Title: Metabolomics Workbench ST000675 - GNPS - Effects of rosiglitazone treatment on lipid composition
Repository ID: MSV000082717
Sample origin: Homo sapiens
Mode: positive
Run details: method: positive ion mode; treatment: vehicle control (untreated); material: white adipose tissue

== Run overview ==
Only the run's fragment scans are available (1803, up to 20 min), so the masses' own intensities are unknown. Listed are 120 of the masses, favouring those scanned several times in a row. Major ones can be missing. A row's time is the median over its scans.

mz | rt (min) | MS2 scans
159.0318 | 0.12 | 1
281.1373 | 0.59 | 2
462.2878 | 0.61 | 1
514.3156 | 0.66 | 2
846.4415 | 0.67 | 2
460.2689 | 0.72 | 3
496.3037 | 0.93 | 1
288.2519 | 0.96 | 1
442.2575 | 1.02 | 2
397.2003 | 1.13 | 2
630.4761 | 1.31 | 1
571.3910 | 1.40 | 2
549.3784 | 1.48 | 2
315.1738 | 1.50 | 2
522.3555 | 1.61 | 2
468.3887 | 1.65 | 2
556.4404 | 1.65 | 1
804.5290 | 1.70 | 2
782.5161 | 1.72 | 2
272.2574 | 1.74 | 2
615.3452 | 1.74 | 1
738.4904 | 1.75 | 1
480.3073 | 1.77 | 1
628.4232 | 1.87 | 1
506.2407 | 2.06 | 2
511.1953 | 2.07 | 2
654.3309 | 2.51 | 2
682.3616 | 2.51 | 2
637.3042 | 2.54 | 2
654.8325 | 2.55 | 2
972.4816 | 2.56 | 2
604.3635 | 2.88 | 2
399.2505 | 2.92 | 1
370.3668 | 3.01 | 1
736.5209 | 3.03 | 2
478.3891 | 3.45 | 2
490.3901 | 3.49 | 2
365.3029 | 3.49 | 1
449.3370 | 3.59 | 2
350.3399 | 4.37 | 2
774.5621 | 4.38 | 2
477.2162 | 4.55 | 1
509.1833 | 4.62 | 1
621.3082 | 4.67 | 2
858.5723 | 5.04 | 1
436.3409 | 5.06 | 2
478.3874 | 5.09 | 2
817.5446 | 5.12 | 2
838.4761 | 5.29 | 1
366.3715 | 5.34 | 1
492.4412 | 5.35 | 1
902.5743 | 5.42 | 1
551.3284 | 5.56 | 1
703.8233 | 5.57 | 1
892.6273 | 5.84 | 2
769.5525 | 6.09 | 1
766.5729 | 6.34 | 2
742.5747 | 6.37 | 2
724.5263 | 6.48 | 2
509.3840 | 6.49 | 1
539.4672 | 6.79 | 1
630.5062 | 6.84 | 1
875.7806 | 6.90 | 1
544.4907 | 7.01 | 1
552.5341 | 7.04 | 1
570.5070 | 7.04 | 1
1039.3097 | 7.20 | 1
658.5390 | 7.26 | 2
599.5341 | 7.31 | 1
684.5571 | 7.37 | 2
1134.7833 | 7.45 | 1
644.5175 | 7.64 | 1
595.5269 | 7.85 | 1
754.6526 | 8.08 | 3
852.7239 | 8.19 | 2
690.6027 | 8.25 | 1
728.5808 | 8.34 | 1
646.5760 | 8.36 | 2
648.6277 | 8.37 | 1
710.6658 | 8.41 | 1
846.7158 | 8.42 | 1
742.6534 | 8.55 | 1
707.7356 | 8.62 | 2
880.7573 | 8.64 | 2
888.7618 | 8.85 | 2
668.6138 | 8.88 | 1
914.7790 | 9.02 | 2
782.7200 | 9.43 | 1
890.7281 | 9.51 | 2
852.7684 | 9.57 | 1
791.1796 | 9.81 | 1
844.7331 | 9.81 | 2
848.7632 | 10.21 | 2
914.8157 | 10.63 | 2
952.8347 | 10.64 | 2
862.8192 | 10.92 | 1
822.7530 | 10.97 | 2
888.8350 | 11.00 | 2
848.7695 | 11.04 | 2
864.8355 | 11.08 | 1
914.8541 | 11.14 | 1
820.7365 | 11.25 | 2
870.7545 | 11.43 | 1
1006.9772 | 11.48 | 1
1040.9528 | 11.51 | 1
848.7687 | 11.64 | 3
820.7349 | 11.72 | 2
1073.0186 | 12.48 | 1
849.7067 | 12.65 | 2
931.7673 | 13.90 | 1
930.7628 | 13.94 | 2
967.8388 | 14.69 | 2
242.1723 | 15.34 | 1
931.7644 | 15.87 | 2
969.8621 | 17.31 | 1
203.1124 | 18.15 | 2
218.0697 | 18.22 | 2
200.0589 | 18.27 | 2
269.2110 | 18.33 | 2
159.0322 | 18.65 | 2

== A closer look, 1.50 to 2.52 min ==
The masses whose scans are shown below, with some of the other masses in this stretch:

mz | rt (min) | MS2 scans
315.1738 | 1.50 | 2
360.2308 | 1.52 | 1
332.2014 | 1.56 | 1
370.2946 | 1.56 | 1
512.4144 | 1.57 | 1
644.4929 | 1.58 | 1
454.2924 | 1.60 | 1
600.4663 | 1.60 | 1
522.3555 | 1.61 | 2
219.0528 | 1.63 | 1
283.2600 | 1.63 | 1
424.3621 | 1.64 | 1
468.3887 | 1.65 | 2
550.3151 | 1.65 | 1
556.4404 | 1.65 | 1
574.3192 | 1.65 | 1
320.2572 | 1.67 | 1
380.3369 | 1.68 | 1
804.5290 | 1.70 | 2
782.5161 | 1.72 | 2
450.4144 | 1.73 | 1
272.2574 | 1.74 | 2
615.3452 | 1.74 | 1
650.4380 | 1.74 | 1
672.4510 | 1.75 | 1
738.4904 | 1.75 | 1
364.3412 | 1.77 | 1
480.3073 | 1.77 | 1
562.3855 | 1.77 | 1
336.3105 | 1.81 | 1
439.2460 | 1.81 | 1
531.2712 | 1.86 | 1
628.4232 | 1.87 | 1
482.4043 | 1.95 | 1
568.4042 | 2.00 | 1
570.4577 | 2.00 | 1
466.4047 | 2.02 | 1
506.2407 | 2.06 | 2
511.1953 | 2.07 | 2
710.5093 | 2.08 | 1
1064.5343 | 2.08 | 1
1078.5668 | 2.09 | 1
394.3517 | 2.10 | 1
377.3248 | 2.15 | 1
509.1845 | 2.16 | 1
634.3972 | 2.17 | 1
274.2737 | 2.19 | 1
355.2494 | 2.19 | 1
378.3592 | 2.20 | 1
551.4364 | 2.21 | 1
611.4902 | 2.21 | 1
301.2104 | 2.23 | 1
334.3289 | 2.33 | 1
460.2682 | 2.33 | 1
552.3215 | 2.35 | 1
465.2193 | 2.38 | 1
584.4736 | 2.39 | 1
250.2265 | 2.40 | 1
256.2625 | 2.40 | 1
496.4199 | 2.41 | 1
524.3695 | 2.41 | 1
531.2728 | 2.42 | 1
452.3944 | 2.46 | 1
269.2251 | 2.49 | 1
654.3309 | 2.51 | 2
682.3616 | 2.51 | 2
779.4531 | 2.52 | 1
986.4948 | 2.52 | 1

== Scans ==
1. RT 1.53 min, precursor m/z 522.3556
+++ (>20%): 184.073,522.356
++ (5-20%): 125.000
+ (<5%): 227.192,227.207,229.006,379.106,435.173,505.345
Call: Ion formula C26H53NO7P+; adduct and structure open. Class: Glycerophospholipids.
Annotated peaks:
  125.000 C2H6O4P+
  184.073 C5H15NO4P+
  522.356 C26H53NO7P+ (precursor)

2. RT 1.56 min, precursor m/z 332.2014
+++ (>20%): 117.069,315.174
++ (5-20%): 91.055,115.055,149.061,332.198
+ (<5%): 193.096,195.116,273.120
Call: Best ion formula, uncertain: C23H26NO+.
Annotated peaks:
  91.055 C7H7+
  115.055 C9H7+
  117.069 C9H9+
  315.174 C23H23O+ (loss of NH3)
  332.198 C23H26NO+ (precursor)

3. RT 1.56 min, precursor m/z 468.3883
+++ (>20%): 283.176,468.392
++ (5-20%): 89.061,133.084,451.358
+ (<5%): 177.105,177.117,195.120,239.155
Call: Best ion formula, uncertain: C24H54NO7+. This spectrum alone may not be enough to confirm it.
Annotated peaks:
  283.176 C12H27O7+
  468.392 C24H54NO7+ (precursor)
Possible structures for C24H50O7 [M+NH4]+ (probability):
  CCCCCCCCCCOCC(C)OCC(C)OCCOCCOCCOCCO (in silico) (0.11)
  none of these (0.89)

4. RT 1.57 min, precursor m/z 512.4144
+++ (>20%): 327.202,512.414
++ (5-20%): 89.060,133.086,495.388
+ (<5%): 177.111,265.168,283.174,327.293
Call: C26H58NO8+; most likely C26H54O8 as [M+NH4]+. No structure assigned. Class: Organooxygen compounds.
Annotated peaks:
  89.060 C4H9O2+
  133.086 C6H13O3+
  327.202 C14H31O8+
  495.388 C26H55O8+ (loss of NH3)
  512.414 C26H58NO8+ (precursor)
Possible structures for C26H54O8 [M+NH4]+ (probability):
  Dodecylheptaglycol, CCCCCCCCCCCCOCCOCCOCCOCCOCCOCCOCCO (0.18)
  CCCCCCCCCCC(C)OCCOCCOCCOCCOCCOCCOCCO (in silico) (0.07)
  CCCCCCCC(CCCC)OCCOCCOCCOCCOCCOCCOCCO (0.06)
  none of these (0.69)

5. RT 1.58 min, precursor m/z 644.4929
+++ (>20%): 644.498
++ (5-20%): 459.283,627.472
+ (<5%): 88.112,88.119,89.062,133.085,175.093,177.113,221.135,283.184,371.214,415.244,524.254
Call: Best ion formula, uncertain: C32H70NO11+. This spectrum alone may not be enough to confirm it.

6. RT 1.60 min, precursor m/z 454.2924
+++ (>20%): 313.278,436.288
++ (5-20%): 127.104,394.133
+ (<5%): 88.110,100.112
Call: Ion formula C21H45NO7P+; adduct and structure open. A better scan would help confirm this.

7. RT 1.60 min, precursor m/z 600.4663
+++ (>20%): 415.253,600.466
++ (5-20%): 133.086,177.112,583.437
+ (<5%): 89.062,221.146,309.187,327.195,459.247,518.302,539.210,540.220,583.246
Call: Best ion formula, uncertain: C30H66NO10+. This spectrum alone may not be enough to confirm it.
Annotated peaks:
  133.086 C6H13O3+
  177.112 C8H17O4+
  415.253 C18H39O10+
  600.466 C30H66NO10+ (precursor)
Possible structures for C30H62O10 [M+NH4]+ (probability):
  Polidocanol, CCCCCCCCCCCCOCCOCCOCCOCCOCCOCCOCCOCCOCCO (0.54)
  none of these (0.46)

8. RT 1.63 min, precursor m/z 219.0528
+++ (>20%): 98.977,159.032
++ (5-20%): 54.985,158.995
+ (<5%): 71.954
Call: Likely metal adduct ion.

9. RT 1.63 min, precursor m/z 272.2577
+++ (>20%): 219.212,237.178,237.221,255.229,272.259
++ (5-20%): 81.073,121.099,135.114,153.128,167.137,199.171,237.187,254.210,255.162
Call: Best ion formula, uncertain: C16H34NO2+. A better scan would help confirm this.

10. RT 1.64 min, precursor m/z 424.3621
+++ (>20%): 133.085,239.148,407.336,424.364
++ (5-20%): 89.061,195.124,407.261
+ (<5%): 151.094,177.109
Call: Likely Laureth-5, CCCCCCCCCCCCOCCOCCOCCOCCOCCO or a close isomer (C22H46O6, [M+NH4]+). Class: Organooxygen compounds.
Annotated peaks:
  195.124 C8H19O5+
  239.148 C10H23O6+
  407.336 C22H47O6+ (loss of NH3)
  424.364 C22H50NO6+ (precursor)

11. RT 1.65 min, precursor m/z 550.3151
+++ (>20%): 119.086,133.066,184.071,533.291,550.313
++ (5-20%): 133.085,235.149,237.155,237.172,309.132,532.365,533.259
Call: Losses from the precursor: NH3 to 533.291. Low-mass fragments fit 119.086 C9H11+.

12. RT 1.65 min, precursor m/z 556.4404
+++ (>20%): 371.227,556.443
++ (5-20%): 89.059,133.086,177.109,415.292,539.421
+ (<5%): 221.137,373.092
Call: Best ion formula, uncertain: C28H62NO9+. This spectrum alone may not be enough to confirm it.
Annotated peaks:
  89.059 C4H9O2+
  133.086 C6H13O3+
  371.227 C16H35O9+
  556.443 C28H62NO9+ (precursor)
Possible structures for C28H58O9 [M+NH4]+ (probability):
  Octaethylene glycol monododecyl ether, CCCCCCCCCCCCOCCOCCOCCOCCOCCOCCOCCOCCO (0.45)
  none of these (0.55)

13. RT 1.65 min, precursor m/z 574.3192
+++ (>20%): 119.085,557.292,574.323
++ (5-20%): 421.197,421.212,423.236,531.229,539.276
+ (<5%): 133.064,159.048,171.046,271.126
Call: Losses from the precursor: NH3 to 557.292. Low-mass fragments fit 119.085 C9H11+.

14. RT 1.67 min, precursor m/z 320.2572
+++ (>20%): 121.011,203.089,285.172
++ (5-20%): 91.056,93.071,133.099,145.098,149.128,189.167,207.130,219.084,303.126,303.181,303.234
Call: Best ion formula, uncertain: C20H34NO2+. Much of the strong signal is not assigned to this ion.

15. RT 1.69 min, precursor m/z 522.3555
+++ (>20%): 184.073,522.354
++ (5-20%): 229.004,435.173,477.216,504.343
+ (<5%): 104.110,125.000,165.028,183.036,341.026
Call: Ion formula C26H53NO7P+; adduct and structure open. Class: Glycerophospholipids. A better scan would help confirm this.
Annotated peaks:
  125.000 C2H6O4P+
  184.073 C5H15NO4P+
  504.343 C26H51NO6P+ (loss of H2O)
  522.354 C26H53NO7P+ (precursor)

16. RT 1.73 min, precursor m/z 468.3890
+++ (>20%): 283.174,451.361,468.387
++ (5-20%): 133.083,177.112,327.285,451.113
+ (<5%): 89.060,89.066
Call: C24H54NO7+; most likely C24H50O7 as [M+NH4]+. No structure assigned. Class: Organooxygen compounds.
Annotated peaks:
  283.174 C12H27O7+
  451.361 C24H51O7+ (loss of NH3)
  468.387 C24H54NO7+ (precursor)
Possible structures for C24H50O7 [M+NH4]+ (probability):
  Hexaethylene glycol monododecyl ether, CCCCCCCCCCCCOCCOCCOCCOCCOCCOCCO (0.45)
  CCCCCCCCCCC(C)OCCOCCOCCOCCOCCOCCO (in silico) (0.04)
  CCCCCCCC(CCCC)OCCOCCOCCOCCOCCOCCO (0.03)
  none of these (0.48)

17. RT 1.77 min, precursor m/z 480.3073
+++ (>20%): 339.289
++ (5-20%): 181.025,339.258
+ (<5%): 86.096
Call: Ion formula C23H47NO7P+; adduct and structure open. Class: Glycerophospholipids.
Annotated peaks:
  86.096 C5H12N+
  339.289 C21H39O3+

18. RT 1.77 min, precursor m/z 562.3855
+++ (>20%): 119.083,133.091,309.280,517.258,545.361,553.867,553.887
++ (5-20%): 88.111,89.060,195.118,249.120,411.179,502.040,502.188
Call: Losses from the precursor: NH3 to 545.361. Low-mass fragments fit 89.060 C4H9O2+.

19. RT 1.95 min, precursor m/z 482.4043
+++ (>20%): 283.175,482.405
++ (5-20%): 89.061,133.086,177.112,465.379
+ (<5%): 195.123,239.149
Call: C25H56NO7+; most likely C25H52O7 as [M+NH4]+. No structure assigned. Class: Organooxygen compounds.
Annotated peaks:
  283.175 C12H27O7+
  465.379 C25H53O7+ (loss of NH3)
  482.405 C25H56NO7+ (precursor)
Possible structures for C25H52O7 [M+NH4]+ (probability):
  CCCCCCCCCCCCCOCCOCCOCCOCCOCCOCCO (0.22)
  CCCCCCCCCCCC(C)OCCOCCOCCOCCOCCOCCO (in silico) (0.10)
  none of these (0.68)

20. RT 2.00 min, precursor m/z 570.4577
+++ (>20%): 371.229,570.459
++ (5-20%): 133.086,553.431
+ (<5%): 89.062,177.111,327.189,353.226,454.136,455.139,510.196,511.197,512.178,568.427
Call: Losses from the precursor: NH3 to 553.431. Low-mass fragments fit 133.086 C6H13O3+.

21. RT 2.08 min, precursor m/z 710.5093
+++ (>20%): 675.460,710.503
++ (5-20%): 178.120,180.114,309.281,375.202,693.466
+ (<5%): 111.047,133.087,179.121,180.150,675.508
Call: Tentative formulas, best first: C38H74NNaO7P+, score 0.12.

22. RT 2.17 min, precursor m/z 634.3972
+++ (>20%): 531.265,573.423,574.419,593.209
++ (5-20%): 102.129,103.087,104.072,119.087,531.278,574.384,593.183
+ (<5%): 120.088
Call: Low-mass fragments fit 119.087 C9H11+, 103.087 C4H11N2O+.

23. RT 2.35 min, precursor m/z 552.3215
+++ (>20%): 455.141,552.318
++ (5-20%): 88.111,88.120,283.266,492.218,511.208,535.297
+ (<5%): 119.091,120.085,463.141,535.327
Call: Losses from the precursor: NH3 to 535.297. Low-mass fragments fit 88.111 C5H14N+.

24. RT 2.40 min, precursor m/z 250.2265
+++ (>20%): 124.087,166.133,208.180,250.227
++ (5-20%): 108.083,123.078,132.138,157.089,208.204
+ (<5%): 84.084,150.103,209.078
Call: Best ion formula, uncertain: C15H28N3+. A better scan would help confirm this.

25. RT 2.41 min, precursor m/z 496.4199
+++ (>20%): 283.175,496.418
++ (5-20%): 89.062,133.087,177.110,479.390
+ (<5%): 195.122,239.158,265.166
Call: C26H58NO7+; most likely C26H54O7 as [M+NH4]+. No structure assigned. Class: Organooxygen compounds.
Annotated peaks:
  195.122 C8H19O5+
  283.175 C12H27O7+
  496.418 C26H58NO7+ (precursor)

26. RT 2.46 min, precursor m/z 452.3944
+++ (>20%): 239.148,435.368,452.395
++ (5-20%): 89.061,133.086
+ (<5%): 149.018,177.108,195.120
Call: C24H54NO6+; most likely C24H50O6 as [M+NH4]+. No structure assigned. Class: Organooxygen compounds.
Annotated peaks:
  239.148 C10H23O6+
  435.368 C24H51O6+ (loss of NH3)
  452.395 C24H54NO6+ (precursor)
Possible structures for C24H50O6 [M+NH4]+ (probability):
  CCCCCCCCCCCCCCOCCOCCOCCOCCOCCO (0.43)
  CCCCCCCCCCCCC(C)OCCOCCOCCOCCOCCO (in silico) (0.05)
  none of these (0.52)

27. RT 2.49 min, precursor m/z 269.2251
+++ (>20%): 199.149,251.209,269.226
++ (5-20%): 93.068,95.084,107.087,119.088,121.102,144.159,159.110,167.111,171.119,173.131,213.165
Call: Best ion formula, uncertain: C20H29+.

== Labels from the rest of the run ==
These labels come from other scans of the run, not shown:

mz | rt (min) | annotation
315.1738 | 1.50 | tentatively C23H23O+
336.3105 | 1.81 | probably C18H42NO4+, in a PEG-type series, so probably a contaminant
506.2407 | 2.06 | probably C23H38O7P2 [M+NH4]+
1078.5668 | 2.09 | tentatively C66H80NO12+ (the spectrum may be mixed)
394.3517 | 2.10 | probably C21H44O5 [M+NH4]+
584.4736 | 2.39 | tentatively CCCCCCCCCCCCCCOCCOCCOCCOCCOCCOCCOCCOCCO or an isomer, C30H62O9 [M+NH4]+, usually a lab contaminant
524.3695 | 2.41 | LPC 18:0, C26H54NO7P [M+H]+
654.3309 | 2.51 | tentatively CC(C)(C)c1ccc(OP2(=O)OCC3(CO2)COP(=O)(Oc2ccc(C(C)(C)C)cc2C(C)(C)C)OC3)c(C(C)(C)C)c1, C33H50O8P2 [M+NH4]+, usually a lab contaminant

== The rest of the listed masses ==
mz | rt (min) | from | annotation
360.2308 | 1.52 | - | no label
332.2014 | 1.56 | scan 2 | tentatively C23H26NO+
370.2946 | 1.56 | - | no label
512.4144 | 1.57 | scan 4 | probably C26H54O8 [M+NH4]+, in a PEG-type series, so probably a contaminant
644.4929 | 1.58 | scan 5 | tentatively C32H70NO11+, in a PEG-type series, so probably a contaminant
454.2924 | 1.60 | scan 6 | probably C21H45NO7P+
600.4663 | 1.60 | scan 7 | tentatively C30H66NO10+, in a PEG-type series, so probably a contaminant
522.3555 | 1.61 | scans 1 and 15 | C26H53NO7P+
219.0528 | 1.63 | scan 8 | probably a metal adduct ion
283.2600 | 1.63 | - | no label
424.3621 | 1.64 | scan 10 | likely Laureth-5 or an isomer, C22H46O6 [M+NH4]+, usually a lab contaminant
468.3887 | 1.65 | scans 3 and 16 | probably C24H50O7 [M+NH4]+, in a PEG-type series, so probably a contaminant
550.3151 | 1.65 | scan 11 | no label
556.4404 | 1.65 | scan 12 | tentatively C28H62NO9+, in a PEG-type series, so probably a contaminant
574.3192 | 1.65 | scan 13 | no label
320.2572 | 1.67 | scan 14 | tentatively C20H34NO2+ (the spectrum may be mixed)
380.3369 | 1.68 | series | probably an ethoxylated polymer, one of a series with steps of C2H4O
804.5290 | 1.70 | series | probably an ethoxylated polymer, one of a series with steps of C2H4O
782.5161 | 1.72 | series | probably an ethoxylated polymer, one of a series with steps of C2H4O
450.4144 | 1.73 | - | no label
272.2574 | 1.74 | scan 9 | tentatively C16H34NO2+
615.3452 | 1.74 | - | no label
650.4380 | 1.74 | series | probably an ethoxylated polymer, one of a series with steps of C2H4O
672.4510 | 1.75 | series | probably an ethoxylated polymer, one of a series with steps of C2H4O
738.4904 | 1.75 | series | probably an ethoxylated polymer, one of a series with steps of C2H4O
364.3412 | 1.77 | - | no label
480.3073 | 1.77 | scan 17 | C23H47NO7P+
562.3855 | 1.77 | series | probably an ethoxylated polymer, one of a series with steps of C2H4O
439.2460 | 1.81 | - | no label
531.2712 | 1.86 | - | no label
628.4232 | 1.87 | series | probably an ethoxylated polymer, one of a series with steps of C2H4O
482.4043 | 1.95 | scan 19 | probably C25H52O7 [M+NH4]+
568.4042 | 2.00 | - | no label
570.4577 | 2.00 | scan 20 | no label
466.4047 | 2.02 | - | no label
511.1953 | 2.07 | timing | probably [M+Na]+ of the molecule that gives 506.2407 (C23H38O7P2)
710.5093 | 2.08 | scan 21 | no label
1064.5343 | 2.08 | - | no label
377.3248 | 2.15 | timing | probably [M+H]+ of the molecule that gives 394.3517 (C21H44O5)
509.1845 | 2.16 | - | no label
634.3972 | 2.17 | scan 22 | no label
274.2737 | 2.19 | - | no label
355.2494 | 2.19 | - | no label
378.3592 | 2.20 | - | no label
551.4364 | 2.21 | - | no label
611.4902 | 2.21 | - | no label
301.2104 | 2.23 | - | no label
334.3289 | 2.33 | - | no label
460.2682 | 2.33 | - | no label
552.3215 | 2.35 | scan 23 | no label
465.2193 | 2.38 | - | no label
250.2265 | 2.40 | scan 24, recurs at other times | tentatively C15H28N3+ (perhaps background, or a peak's tail)
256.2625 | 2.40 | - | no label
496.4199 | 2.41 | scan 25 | probably C26H54O7 [M+NH4]+, in a PEG-type series, so probably a contaminant
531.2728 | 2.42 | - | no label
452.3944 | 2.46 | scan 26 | probably C24H50O6 [M+NH4]+, in a PEG-type series, so probably a contaminant
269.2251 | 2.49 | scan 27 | tentatively C20H29+
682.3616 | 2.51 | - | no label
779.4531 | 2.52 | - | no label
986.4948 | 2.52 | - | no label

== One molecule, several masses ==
- At 2.06 min, 2 masses probably come from one molecule, C23H38O7P2: 506.2407 [M+NH4]+ and 511.1953 [M+Na]+.
- At 2.10 min, 2 masses probably come from one molecule, C21H44O5: 394.3517 [M+NH4]+ and 377.3248 [M+H]+.